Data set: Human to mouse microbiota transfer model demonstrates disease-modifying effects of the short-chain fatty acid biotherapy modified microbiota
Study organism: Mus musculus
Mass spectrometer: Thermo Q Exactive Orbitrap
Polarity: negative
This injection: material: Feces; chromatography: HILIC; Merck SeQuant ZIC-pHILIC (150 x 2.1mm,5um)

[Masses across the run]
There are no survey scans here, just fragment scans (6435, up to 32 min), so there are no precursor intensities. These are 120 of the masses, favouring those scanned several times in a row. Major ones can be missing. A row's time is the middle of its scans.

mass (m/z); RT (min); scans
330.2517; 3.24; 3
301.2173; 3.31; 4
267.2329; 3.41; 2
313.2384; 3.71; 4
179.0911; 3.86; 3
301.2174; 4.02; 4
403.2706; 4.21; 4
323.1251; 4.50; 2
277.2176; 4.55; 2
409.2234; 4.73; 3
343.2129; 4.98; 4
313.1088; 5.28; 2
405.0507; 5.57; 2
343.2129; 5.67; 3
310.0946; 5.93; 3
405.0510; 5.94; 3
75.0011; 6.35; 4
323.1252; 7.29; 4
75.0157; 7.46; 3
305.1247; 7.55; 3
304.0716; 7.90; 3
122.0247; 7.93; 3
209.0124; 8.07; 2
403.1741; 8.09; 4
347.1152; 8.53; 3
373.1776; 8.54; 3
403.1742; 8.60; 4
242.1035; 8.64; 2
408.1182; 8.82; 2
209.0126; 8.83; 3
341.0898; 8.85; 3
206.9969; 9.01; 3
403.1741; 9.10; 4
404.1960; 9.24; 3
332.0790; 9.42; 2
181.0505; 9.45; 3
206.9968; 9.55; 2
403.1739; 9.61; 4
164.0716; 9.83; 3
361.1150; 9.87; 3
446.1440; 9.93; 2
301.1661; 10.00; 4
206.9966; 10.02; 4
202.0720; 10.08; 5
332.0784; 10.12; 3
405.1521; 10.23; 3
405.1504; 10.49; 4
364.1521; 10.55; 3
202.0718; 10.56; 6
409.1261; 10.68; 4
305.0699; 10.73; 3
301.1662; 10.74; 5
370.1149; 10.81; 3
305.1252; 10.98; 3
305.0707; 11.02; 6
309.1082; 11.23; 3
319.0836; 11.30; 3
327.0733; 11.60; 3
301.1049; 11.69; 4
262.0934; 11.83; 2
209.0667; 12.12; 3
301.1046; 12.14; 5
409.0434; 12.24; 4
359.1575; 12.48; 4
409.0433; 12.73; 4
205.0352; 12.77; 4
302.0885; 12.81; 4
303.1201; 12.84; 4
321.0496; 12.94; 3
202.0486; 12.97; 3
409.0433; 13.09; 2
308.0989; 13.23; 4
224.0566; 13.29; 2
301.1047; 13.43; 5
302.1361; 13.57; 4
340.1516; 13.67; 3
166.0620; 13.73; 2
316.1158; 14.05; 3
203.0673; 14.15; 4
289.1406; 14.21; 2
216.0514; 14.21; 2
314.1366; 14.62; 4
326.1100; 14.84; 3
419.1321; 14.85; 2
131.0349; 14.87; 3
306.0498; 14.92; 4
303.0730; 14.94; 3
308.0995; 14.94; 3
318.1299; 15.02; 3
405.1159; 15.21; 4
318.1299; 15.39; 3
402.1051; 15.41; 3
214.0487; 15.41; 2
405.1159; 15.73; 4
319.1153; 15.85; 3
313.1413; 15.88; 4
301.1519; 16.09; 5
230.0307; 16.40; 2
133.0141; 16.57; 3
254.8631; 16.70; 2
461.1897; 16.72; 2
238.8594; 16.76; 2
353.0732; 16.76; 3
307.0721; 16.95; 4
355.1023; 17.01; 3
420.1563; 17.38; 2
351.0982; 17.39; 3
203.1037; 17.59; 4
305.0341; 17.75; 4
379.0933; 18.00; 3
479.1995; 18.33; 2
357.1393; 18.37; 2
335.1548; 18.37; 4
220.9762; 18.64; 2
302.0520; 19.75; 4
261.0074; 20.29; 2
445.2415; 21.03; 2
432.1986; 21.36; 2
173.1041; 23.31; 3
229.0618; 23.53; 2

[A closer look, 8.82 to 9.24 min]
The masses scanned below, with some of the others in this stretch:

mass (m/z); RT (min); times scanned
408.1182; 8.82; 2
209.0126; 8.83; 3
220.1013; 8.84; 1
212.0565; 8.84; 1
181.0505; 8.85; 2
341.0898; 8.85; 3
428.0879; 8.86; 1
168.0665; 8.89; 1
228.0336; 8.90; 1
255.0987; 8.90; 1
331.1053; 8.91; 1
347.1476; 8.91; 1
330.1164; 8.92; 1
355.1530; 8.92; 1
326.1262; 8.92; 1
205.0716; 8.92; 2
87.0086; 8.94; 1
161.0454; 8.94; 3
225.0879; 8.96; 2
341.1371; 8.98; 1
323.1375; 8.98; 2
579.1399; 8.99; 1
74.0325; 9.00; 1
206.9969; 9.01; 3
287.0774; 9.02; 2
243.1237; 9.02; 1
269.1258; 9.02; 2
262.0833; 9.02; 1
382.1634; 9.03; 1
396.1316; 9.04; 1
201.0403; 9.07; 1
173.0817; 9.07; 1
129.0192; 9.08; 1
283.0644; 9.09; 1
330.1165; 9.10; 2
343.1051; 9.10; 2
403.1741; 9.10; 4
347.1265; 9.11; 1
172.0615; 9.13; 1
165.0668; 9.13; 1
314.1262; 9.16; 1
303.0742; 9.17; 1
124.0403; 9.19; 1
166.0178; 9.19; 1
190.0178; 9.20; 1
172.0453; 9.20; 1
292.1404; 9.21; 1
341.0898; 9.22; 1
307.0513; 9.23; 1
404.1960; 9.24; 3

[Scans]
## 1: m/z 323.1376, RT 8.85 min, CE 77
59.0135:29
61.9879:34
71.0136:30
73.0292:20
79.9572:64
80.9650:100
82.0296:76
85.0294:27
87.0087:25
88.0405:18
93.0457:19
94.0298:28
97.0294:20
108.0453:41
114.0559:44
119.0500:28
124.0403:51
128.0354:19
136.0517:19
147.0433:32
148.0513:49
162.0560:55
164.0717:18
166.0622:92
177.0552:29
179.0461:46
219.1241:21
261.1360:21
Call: Low-mass fragments fit 128.0354 C5H6NO3-, 124.0403 C6H6NO2-, 114.0559 C5H8NO2-, 108.0453 C6H6NO-, 97.0294 C5H5O2-, 94.0298 C5H4NO-, 93.0457 C5H5N2-, 88.0405 C3H6NO2-, 87.0087 C3H3O3-, 85.0294 C4H5O2-, 82.0296 C4H4NO-, 73.0292 C3H5O2-, 71.0136 C3H3O2-, 59.0135 C2H3O2-. The spectrum may be mixed.

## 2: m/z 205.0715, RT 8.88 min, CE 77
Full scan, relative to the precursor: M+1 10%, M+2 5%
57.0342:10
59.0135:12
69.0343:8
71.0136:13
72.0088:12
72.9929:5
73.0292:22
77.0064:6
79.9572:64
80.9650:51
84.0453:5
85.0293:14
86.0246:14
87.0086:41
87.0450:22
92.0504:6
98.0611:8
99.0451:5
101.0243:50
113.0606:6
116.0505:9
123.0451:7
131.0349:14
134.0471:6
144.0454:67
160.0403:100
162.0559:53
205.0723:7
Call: Best ion formula, uncertain: C8H13O6-. Some main peaks are unassigned, so the spectrum may be mixed.

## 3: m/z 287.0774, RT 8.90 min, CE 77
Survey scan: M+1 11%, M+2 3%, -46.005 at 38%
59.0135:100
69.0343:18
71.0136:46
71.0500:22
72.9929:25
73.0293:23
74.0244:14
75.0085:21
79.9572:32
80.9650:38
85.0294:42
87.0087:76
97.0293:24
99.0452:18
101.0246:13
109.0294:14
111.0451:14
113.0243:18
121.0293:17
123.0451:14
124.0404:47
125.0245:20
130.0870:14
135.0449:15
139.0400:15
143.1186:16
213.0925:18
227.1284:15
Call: Ion formula C12H15O8-; adduct and structure open. (p = 0.97).
Fragment ions: 59.0135 C2H3O2- | 69.0343 C4H5O- | 71.0136 C3H3O2- | 71.0500 C4H7O- | 72.9929 C2HO3- | 73.0293 C3H5O2- | 75.0085 C2H3O3- | 85.0294 C4H5O2- | 87.0087 C3H3O3- | 97.0293 C5H5O2- loss of C7H10O6 | 99.0452 C5H7O2- loss of C7H8O6 | 101.0246 C4H5O3- loss of C8H10O5 | 109.0294 C6H5O2- loss of C6H10O6 | 111.0451 C6H7O2- loss of C6H8O6 | 113.0243 C5H5O3- loss of C7H10O5 | 121.0293 C7H5O2- loss of C5H10O6 | 123.0451 C7H7O2- loss of C5H8O6 | 125.0245 C6H5O3- loss of C6H10O5 | 135.0449 C8H7O2- loss of C4H8O6 | 139.0400 C7H7O3- loss of C5H8O5

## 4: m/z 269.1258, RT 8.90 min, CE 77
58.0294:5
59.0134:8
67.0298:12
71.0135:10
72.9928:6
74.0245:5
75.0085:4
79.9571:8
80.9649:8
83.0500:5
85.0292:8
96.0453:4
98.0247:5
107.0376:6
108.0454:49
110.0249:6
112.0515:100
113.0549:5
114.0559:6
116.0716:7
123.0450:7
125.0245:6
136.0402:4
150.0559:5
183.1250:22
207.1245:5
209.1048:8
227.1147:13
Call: C11H17N4O4-; most likely C11H18N4O4 as [M-H]-. No structure assigned. (p = 0.96). Likely class: Carboxylic acids and derivatives.
Fragment ions: 58.0294 C2H4NO- | 59.0134 C2H3O2- | 67.0298 C3H3N2- | 71.0135 C3H3O2- loss of C8H14N4O2 | 72.9928 C2HO3- loss of C9H16N4O | 74.0245 C2H4NO2- loss of C9H13N3O2 | 75.0085 C2H3O3- loss of C9H14N4O | 83.0500 C5H7O- loss of C6H10N4O3 | 85.0292 C4H5O2- loss of C7H12N4O2 | 96.0453 C5H6NO- loss of C6H11N3O3 | 98.0247 C4H4NO2- loss of C7H13N3O2 | 108.0454 C6H6NO- loss of C5H11N3O3 | 110.0249 C5H4NO2- loss of C6H13N3O2 | 112.0515 C4H6N3O- loss of C7H11NO3 | 116.0716 C5H10NO2- loss of C6H7N3O2 | 123.0450 C7H7O2- loss of C4H10N4O2 | 125.0245 C6H5O3- loss of C5H12N4O | 136.0402 C7H6NO2- loss of C4H11N3O2 | 150.0559 C8H8NO2- loss of C3H9N3O2 | 183.1250 C8H15N4O- loss of C3H2O3 | 207.1245 C10H15N4O- loss of CH2O3 | 209.1048 C9H13N4O2- loss of C2H4O2 | 227.1147 C9H15N4O3- loss of C2H2O

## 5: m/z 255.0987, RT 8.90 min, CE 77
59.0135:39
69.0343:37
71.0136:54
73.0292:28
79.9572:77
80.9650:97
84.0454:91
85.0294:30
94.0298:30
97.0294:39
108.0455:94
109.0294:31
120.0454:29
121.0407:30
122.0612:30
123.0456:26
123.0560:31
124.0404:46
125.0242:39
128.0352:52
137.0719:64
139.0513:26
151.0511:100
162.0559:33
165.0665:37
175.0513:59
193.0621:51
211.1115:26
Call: Best ion formula, uncertain: C11H15N2O5-. (p = 0.60) The spectrum may be mixed.
Candidates for C11H16N2O5 [M-H]-, with the chance of each: 1-(beta-Ribofuranosyl)-1,4-dihydronicotinamide, NC(=O)C1=CN(C2OC(CO)C(O)C2O)C=CC1: 0.10 | edoxudine, CCc1cn(C2OCC(O)C2CO)c(=O)nc1O: 0.05 | none of these: 0.85
Fragment ions: 59.0135 C2H3O2- loss of C9H12N2O3 | 69.0343 C4H5O- loss of C7H10N2O4 | 71.0136 C3H3O2- loss of C8H12N2O3 | 73.0292 C3H5O2- loss of C8H10N2O3 | 84.0454 C4H6NO- loss of C7H9NO4 | 85.0294 C4H5O2- loss of C7H10N2O3 | 94.0298 C5H4NO- loss of C6H11NO4 | 97.0294 C5H5O2- loss of C6H10N2O3 | 108.0455 C6H6NO- loss of C5H9NO4 | 109.0294 C6H5O2- loss of C5H10N2O3 | 120.0454 C7H6NO- loss of C4H9NO4 | 121.0407 C6H5N2O- loss of C5H10O4 | 122.0612 C7H8NO- loss of C4H7NO4 | 123.0456 C7H7O2- loss of C4H8N2O3 | 123.0560 C6H7N2O- loss of C5H8O4 | 124.0404 C6H6NO2- loss of C5H9NO3 | 125.0242 C6H5O3- loss of C5H10N2O2 | 128.0352 C5H6NO3- loss of C6H9NO2 | 137.0719 C7H9N2O- loss of C4H6O4 | 139.0513 C6H7N2O2- loss of C5H8O3 | 151.0511 C7H7N2O2- loss of C4H8O3 | 162.0559 C9H8NO2- loss of C2H7NO3 | 165.0665 C8H9N2O2- loss of C3H6O3 | 175.0513 C9H7N2O2- | 193.0621 C9H9N2O3- loss of C2H6O2

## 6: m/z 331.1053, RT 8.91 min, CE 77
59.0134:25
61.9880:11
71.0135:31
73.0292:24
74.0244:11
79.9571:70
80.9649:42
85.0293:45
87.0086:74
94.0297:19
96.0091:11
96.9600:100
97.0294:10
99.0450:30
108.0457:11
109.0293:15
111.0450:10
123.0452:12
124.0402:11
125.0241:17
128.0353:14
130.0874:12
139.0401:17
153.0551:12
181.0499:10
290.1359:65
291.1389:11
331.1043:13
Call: Low-mass fragments fit 139.0401 C7H7O3-, 130.0874 C6H12NO2-, 128.0353 C5H6NO3-, 125.0241 C6H5O3-, 124.0402 C6H6NO2-, 123.0452 C7H7O2-, 111.0450 C6H7O2-, 109.0293 C6H5O2-, 108.0457 C6H6NO-, 99.0450 C5H7O2-, 97.0294 C5H5O2-, 96.0091 C4H2NO2-, 94.0297 C5H4NO-, 87.0086 C3H3O3-, 85.0293 C4H5O2-, 74.0244 C2H4NO2-, 73.0292 C3H5O2-, 71.0135 C3H3O2-, 59.0134 C2H3O2-. The spectrum may be mixed.

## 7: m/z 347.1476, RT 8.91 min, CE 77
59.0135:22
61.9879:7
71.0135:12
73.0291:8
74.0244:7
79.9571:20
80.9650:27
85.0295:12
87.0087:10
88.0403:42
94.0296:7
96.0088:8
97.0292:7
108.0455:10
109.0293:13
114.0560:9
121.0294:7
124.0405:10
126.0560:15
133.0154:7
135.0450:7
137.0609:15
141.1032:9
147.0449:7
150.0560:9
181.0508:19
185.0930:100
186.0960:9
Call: Low-mass fragments fit 141.1032 C7H13N2O-, 137.0609 C8H9O2-, 126.0560 C6H8NO2-, 124.0405 C6H6NO2-, 114.0560 C5H8NO2-, 109.0293 C6H5O2-, 108.0455 C6H6NO-, 97.0292 C5H5O2-, 96.0088 C4H2NO2-, 94.0296 C5H4NO-, 88.0403 C3H6NO2-, 87.0087 C3H3O3-, 85.0295 C4H5O2-, 74.0244 C2H4NO2-, 73.0291 C3H5O2-, 71.0135 C3H3O2-, 59.0135 C2H3O2-. The spectrum may be mixed.

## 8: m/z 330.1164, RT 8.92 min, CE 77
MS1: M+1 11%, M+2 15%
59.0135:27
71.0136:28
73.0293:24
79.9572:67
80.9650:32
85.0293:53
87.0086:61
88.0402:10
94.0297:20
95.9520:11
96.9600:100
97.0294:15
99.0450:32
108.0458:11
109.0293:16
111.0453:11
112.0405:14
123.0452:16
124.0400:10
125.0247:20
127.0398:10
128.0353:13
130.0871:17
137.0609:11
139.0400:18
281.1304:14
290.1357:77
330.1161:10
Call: Low-mass fragments fit 139.0400 C7H7O3-, 137.0609 C8H9O2-, 130.0871 C6H12NO2-, 128.0353 C5H6NO3-, 127.0398 C6H7O3-, 125.0247 C6H5O3-, 124.0400 C6H6NO2-, 123.0452 C7H7O2-, 112.0405 C5H6NO2-, 111.0453 C6H7O2-, 109.0293 C6H5O2-, 108.0458 C6H6NO-, 99.0450 C5H7O2-, 97.0294 C5H5O2-, 94.0297 C5H4NO-, 88.0402 C3H6NO2-, 87.0086 C3H3O3-, 85.0293 C4H5O2-, 73.0293 C3H5O2-, 71.0136 C3H3O2-, 59.0135 C2H3O2-.

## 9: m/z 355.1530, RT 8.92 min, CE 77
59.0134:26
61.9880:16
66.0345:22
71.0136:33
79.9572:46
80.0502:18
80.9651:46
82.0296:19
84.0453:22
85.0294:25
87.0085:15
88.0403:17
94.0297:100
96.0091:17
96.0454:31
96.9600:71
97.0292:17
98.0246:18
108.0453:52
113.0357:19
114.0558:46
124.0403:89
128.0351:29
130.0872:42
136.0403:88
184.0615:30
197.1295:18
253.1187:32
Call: Low-mass fragments fit 130.0872 C6H12NO2-, 128.0351 C5H6NO3-, 124.0403 C6H6NO2-, 114.0558 C5H8NO2-, 113.0357 C4H5N2O2-, 108.0453 C6H6NO-, 98.0246 C4H4NO2-, 97.0292 C5H5O2-, 96.0454 C5H6NO-, 96.0091 C4H2NO2-, 94.0297 C5H4NO-, 88.0403 C3H6NO2-, 87.0085 C3H3O3-, 85.0294 C4H5O2-, 84.0453 C4H6NO-, 82.0296 C4H4NO-, 80.0502 C5H6N-, 71.0136 C3H3O2-, 66.0345 C4H4N-, 59.0134 C2H3O2-. Candidate ion formulas, none certain: C13H27N2O7S-, score 0.10. The spectrum may be mixed.

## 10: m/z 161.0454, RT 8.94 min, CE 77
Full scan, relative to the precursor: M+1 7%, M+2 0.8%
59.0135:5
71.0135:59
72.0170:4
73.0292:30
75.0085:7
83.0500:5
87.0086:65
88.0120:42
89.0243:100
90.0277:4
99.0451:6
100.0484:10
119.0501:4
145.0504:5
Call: Ion formula C6H9O5-; adduct and structure open. (p = 0.99).
Fragment ions: 59.0135 C2H3O2- loss of C4H6O3 | 71.0135 C3H3O2- loss of C3H6O3 | 73.0292 C3H5O2- loss of C3H4O3 | 75.0085 C2H3O3- loss of C4H6O2 | 83.0500 C5H7O- loss of CH2O4 | 87.0086 C3H3O3- loss of C3H6O2 | 89.0243 C3H5O3- loss of C3H4O2 | 99.0451 C5H7O2- loss of CH2O3

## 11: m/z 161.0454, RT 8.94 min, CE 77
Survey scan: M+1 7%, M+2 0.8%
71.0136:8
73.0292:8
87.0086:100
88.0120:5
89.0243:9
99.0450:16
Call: Ion formula C6H9O5-; adduct and structure open. (p = 1.00).
Fragment ions: 71.0136 C3H3O2- loss of C3H6O3 | 73.0292 C3H5O2- loss of C3H4O3 | 87.0086 C3H3O3- loss of C3H6O2 | 89.0243 C3H5O3- loss of C3H4O2 | 99.0450 C5H7O2- loss of CH2O3

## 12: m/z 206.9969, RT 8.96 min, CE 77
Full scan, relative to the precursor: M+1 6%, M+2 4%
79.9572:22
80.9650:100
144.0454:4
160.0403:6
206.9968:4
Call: C6H7O6S-; most likely C6H8O6S as [M-H]-. No structure assigned. (p = 0.96).
Candidates for C6H8O6S [M-H]-, with the chance of each: hydroxy-[5-(hydroxymethyl)furan-2-yl]methanesulfonic acid, O=S(=O)(O)C(O)c1ccc(CO)o1: 0.31 | 2-(2,5-dioxooxolan-3-yl)ethanesulfonic acid, O=C1CC(CCS(=O)(=O)O)C(=O)O1: 0.05 | (4-methyl-2,5-dioxooxolan-3-yl)methanesulfonic acid, CC1C(=O)OC(=O)C1CS(=O)(=O)O: 0.05 | 4.5-Dimethyl-3-hydroxy-2,5-dihydrofuran-2-one sulfate, CC1=C(OS(=O)(=O)O)C(=O)OC1C: 0.03 | none of these: 0.56
Fragment ions: 80.9650 HO3S- loss of C6H6O3 | 206.9968 C6H7O6S- precursor

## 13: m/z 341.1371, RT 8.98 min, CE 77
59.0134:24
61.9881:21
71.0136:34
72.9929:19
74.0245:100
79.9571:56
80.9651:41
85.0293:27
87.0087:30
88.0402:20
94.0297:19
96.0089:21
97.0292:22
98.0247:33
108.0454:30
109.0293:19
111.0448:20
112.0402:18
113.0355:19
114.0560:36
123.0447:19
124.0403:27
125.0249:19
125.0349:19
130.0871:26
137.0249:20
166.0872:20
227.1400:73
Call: Low-mass fragments fit 130.0871 C6H12NO2-, 125.0349 C5H5N2O2-, 124.0403 C6H6NO2-, 123.0447 C7H7O2-, 114.0560 C5H8NO2-, 113.0355 C4H5N2O2-, 112.0402 C5H6NO2-, 111.0448 C6H7O2-, 109.0293 C6H5O2-, 108.0454 C6H6NO-, 98.0247 C4H4NO2-, 97.0292 C5H5O2-, 96.0089 C4H2NO2-, 94.0297 C5H4NO-, 88.0402 C3H6NO2-, 87.0087 C3H3O3-, 85.0293 C4H5O2-, 74.0245 C2H4NO2-, 72.9929 C2HO3-, 71.0136 C3H3O2-, 59.0134 C2H3O2-. Often a marker: 74.0245 (glycinate); isomers are possible. The spectrum may be mixed.

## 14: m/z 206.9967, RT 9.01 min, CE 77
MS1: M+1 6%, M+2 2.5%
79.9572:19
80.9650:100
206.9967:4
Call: C6H7O6S-; most likely C6H8O6S as [M-H]-. No structure assigned. (p = 0.99).
Candidates for C6H8O6S [M-H]-, with the chance of each: hydroxy-[5-(hydroxymethyl)furan-2-yl]methanesulfonic acid, O=S(=O)(O)C(O)c1ccc(CO)o1: 0.31 | 2-(2,5-dioxooxolan-3-yl)ethanesulfonic acid, O=C1CC(CCS(=O)(=O)O)C(=O)O1: 0.05 | (4-methyl-2,5-dioxooxolan-3-yl)methanesulfonic acid, CC1C(=O)OC(=O)C1CS(=O)(=O)O: 0.05 | 4.5-Dimethyl-3-hydroxy-2,5-dihydrofuran-2-one sulfate, CC1=C(OS(=O)(=O)O)C(=O)OC1C: 0.03 | none of these: 0.56
Fragment ions: 80.9650 HO3S- loss of C6H6O3 | 206.9967 C6H7O6S- precursor

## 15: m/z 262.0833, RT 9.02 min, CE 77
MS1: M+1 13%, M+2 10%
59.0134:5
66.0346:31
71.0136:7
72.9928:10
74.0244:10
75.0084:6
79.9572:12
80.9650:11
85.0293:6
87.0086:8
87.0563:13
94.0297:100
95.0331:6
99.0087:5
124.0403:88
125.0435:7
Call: Best ion formula, uncertain: C12H12N3O4-. (p = 0.83).
Fragment ions: 59.0134 C2H3O2- | 66.0346 C4H4N- loss of C8H8N2O4 | 71.0136 C3H3O2- loss of C9H9N3O2 | 72.9928 C2HO3- loss of C10H11N3O | 74.0244 C2H4NO2- loss of C10H8N2O2 | 75.0084 C2H3O3- loss of C10H9N3O | 85.0293 C4H5O2- loss of C8H7N3O2 | 87.0086 C3H3O3- loss of C9H9N3O | 87.0563 C3H7N2O- loss of C9H5NO3 | 94.0297 C5H4NO- loss of C7H8N2O3 | 99.0087 C4H3O3- loss of C8H9N3O | 124.0403 C6H6NO2- loss of C6H6N2O2

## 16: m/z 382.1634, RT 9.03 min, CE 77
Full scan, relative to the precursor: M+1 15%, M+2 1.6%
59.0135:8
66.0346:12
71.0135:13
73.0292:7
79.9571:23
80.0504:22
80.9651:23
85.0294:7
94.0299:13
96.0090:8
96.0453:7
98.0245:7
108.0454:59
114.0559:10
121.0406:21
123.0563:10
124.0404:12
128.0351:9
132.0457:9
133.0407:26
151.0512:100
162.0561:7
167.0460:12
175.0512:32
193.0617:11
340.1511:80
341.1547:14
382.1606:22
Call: Low-mass fragments fit 128.0351 C5H6NO3-, 124.0404 C6H6NO2-, 123.0563 C6H7N2O-, 114.0559 C5H8NO2-, 108.0454 C6H6NO-, 98.0245 C4H4NO2-, 96.0453 C5H6NO-, 96.0090 C4H2NO2-, 94.0299 C5H4NO-, 85.0294 C4H5O2-, 80.0504 C5H6N-, 73.0292 C3H5O2-, 71.0135 C3H3O2-, 66.0346 C4H4N-, 59.0135 C2H3O2-. Candidate ion formulas, none certain: C18H20N7O3-, score 0.25.

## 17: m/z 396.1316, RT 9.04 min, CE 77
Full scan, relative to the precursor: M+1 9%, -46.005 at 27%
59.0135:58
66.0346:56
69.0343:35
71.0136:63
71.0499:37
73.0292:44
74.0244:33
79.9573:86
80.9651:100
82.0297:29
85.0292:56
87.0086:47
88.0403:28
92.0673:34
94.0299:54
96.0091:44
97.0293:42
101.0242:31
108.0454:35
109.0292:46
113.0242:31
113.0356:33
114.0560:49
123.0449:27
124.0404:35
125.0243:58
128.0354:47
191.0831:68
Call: Low-mass fragments fit 128.0354 C5H6NO3-, 125.0243 C6H5O3-, 124.0404 C6H6NO2-, 123.0449 C7H7O2-, 114.0560 C5H8NO2-, 113.0356 C4H5N2O2-, 113.0242 C5H5O3-, 109.0292 C6H5O2-, 108.0454 C6H6NO-, 101.0242 C4H5O3-, 97.0293 C5H5O2-, 96.0091 C4H2NO2-, 94.0299 C5H4NO-, 88.0403 C3H6NO2-, 87.0086 C3H3O3-, 85.0292 C4H5O2-, 82.0297 C4H4NO-, 74.0244 C2H4NO2-, 73.0292 C3H5O2-, 71.0499 C4H7O-, 71.0136 C3H3O2-, 69.0343 C4H5O-, 66.0346 C4H4N-, 59.0135 C2H3O2-. Often a marker: 113.0242 (hexuronic acid or hexose fragment), 74.0244 (glycinate); isomers are possible.

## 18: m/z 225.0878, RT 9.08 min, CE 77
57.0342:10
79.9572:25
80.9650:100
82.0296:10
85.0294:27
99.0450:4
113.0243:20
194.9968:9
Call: Best ion formula, uncertain: C10H13N2O4-. Some main peaks are unassigned, so the spectrum may be mixed. The spectrum may be mixed.

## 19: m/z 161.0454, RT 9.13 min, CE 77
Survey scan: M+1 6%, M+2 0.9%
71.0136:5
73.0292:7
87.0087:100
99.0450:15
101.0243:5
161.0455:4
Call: Ion formula C6H9O5-; adduct and structure open. (p = 1.00).
Fragment ions: 71.0136 C3H3O2- loss of C3H6O3 | 73.0292 C3H5O2- loss of C3H4O3 | 87.0087 C3H3O3- loss of C3H6O2 | 99.0450 C5H7O2- loss of CH2O3 | 101.0243 C4H5O3- loss of C2H4O2 | 161.0455 C6H9O5- precursor

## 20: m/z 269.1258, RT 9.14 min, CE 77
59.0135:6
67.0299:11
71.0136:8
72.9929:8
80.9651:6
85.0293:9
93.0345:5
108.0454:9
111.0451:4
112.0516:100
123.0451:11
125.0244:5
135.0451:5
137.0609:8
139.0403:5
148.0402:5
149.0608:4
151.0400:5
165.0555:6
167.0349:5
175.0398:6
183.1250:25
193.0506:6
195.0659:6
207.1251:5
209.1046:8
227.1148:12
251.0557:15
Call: C11H17N4O4-; most likely C11H18N4O4 as [M-H]-. No structure assigned. (p = 0.96). Likely class: Carboxylic acids and derivatives.
Fragment ions: 59.0135 C2H3O2- | 67.0299 C3H3N2- | 71.0136 C3H3O2- loss of C8H14N4O2 | 72.9929 C2HO3- loss of C9H16N4O | 85.0293 C4H5O2- loss of C7H12N4O2 | 93.0345 C6H5O- loss of C5H12N4O3 | 108.0454 C6H6NO- loss of C5H11N3O3 | 111.0451 C6H7O2- loss of C5H10N4O2 | 112.0516 C4H6N3O- loss of C7H11NO3 | 123.0451 C7H7O2- loss of C4H10N4O2 | 125.0244 C6H5O3- loss of C5H12N4O | 135.0451 C8H7O2- loss of C3H10N4O2 | 137.0609 C8H9O2- loss of C3H8N4O2 | 139.0403 C7H7O3- loss of C4H10N4O | 148.0402 C8H6NO2- loss of C3H11N3O2 | 149.0608 C9H9O2- loss of C2H8N4O2 | 151.0400 C8H7O3- loss of C3H10N4O | 165.0555 C9H9O3- loss of C2H8N4O | 167.0349 C8H7O4- loss of C3H10N4 | 183.1250 C8H15N4O- loss of C3H2O3 | 207.1251 C10H15N4O- loss of CH2O3 | 209.1046 C9H13N4O2- loss of C2H4O2 | 227.1148 C9H15N4O3- loss of C2H2O

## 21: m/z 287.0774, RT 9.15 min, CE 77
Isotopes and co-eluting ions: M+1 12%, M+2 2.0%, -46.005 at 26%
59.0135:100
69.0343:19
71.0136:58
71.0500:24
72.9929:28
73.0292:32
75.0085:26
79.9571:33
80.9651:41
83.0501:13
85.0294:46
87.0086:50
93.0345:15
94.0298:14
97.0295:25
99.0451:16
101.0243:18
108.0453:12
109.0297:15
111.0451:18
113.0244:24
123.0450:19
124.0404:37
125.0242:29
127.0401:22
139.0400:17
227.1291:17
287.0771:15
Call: Ion formula C12H15O8-; adduct and structure open. (p = 0.97).
Fragment ions: 59.0135 C2H3O2- | 69.0343 C4H5O- | 71.0136 C3H3O2- | 71.0500 C4H7O- | 72.9929 C2HO3- | 73.0292 C3H5O2- | 75.0085 C2H3O3- | 83.0501 C5H7O- | 85.0294 C4H5O2- | 87.0086 C3H3O3- | 93.0345 C6H5O- loss of C6H10O7 | 97.0295 C5H5O2- loss of C7H10O6 | 99.0451 C5H7O2- loss of C7H8O6 | 101.0243 C4H5O3- loss of C8H10O5 | 109.0297 C6H5O2- loss of C6H10O6 | 111.0451 C6H7O2- loss of C6H8O6 | 113.0244 C5H5O3- loss of C7H10O5 | 123.0450 C7H7O2- loss of C5H8O6 | 125.0242 C6H5O3- loss of C6H10O5 | 127.0401 C6H7O3- loss of C6H8O5 | 139.0400 C7H7O3- loss of C5H8O5 | 287.0771 C12H15O8- precursor

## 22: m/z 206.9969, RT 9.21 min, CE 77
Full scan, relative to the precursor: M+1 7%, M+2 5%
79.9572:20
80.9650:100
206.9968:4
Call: C6H7O6S-; most likely C6H8O6S as [M-H]-. No structure assigned. (p = 0.99).
Candidates for C6H8O6S [M-H]-, with the chance of each: hydroxy-[5-(hydroxymethyl)furan-2-yl]methanesulfonic acid, O=S(=O)(O)C(O)c1ccc(CO)o1: 0.31 | 2-(2,5-dioxooxolan-3-yl)ethanesulfonic acid, O=C1CC(CCS(=O)(=O)O)C(=O)O1: 0.05 | (4-methyl-2,5-dioxooxolan-3-yl)methanesulfonic acid, CC1C(=O)OC(=O)C1CS(=O)(=O)O: 0.05 | 4.5-Dimethyl-3-hydroxy-2,5-dihydrofuran-2-one sulfate, CC1=C(OS(=O)(=O)O)C(=O)OC1C: 0.03 | none of these: 0.56
Fragment ions: 80.9650 HO3S- loss of C6H6O3 | 206.9968 C6H7O6S- precursor

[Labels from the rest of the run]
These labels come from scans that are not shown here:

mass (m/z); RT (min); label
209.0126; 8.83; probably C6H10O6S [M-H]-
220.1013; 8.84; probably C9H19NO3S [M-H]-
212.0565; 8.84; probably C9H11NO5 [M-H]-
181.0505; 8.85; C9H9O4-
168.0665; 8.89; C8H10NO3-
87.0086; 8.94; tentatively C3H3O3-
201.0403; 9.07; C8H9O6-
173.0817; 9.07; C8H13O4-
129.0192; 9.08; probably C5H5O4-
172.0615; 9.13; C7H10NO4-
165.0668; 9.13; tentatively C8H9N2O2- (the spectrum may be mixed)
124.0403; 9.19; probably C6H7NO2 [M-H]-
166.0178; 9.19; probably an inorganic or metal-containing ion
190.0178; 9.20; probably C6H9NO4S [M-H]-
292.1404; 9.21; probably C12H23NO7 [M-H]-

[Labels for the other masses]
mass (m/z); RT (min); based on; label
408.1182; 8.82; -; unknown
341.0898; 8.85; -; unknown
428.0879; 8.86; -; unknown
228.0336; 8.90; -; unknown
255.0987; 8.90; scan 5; tentatively C11H15N2O5- (the spectrum may be mixed)
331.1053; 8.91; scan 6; unknown
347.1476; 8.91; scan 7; unknown
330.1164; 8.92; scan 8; unknown
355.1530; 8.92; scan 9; unknown
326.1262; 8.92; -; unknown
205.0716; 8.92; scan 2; tentatively C8H13O6- (the spectrum may be mixed)
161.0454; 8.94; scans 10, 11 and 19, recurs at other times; C6H9O5- (perhaps background, or a peak's tail)
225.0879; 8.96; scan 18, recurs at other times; tentatively C10H13N2O4- (the spectrum may be mixed) (perhaps background, or a peak's tail)
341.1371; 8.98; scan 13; unknown
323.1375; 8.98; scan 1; unknown
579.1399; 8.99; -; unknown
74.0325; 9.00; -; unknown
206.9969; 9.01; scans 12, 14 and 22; probably C6H8O6S [M-H]-
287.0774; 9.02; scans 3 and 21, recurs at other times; C12H15O8- (perhaps background, or a peak's tail)
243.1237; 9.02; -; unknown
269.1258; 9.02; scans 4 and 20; probably C11H18N4O4 [M-H]-
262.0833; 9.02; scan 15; tentatively C12H12N3O4-
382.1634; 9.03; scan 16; unknown
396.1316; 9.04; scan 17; unknown
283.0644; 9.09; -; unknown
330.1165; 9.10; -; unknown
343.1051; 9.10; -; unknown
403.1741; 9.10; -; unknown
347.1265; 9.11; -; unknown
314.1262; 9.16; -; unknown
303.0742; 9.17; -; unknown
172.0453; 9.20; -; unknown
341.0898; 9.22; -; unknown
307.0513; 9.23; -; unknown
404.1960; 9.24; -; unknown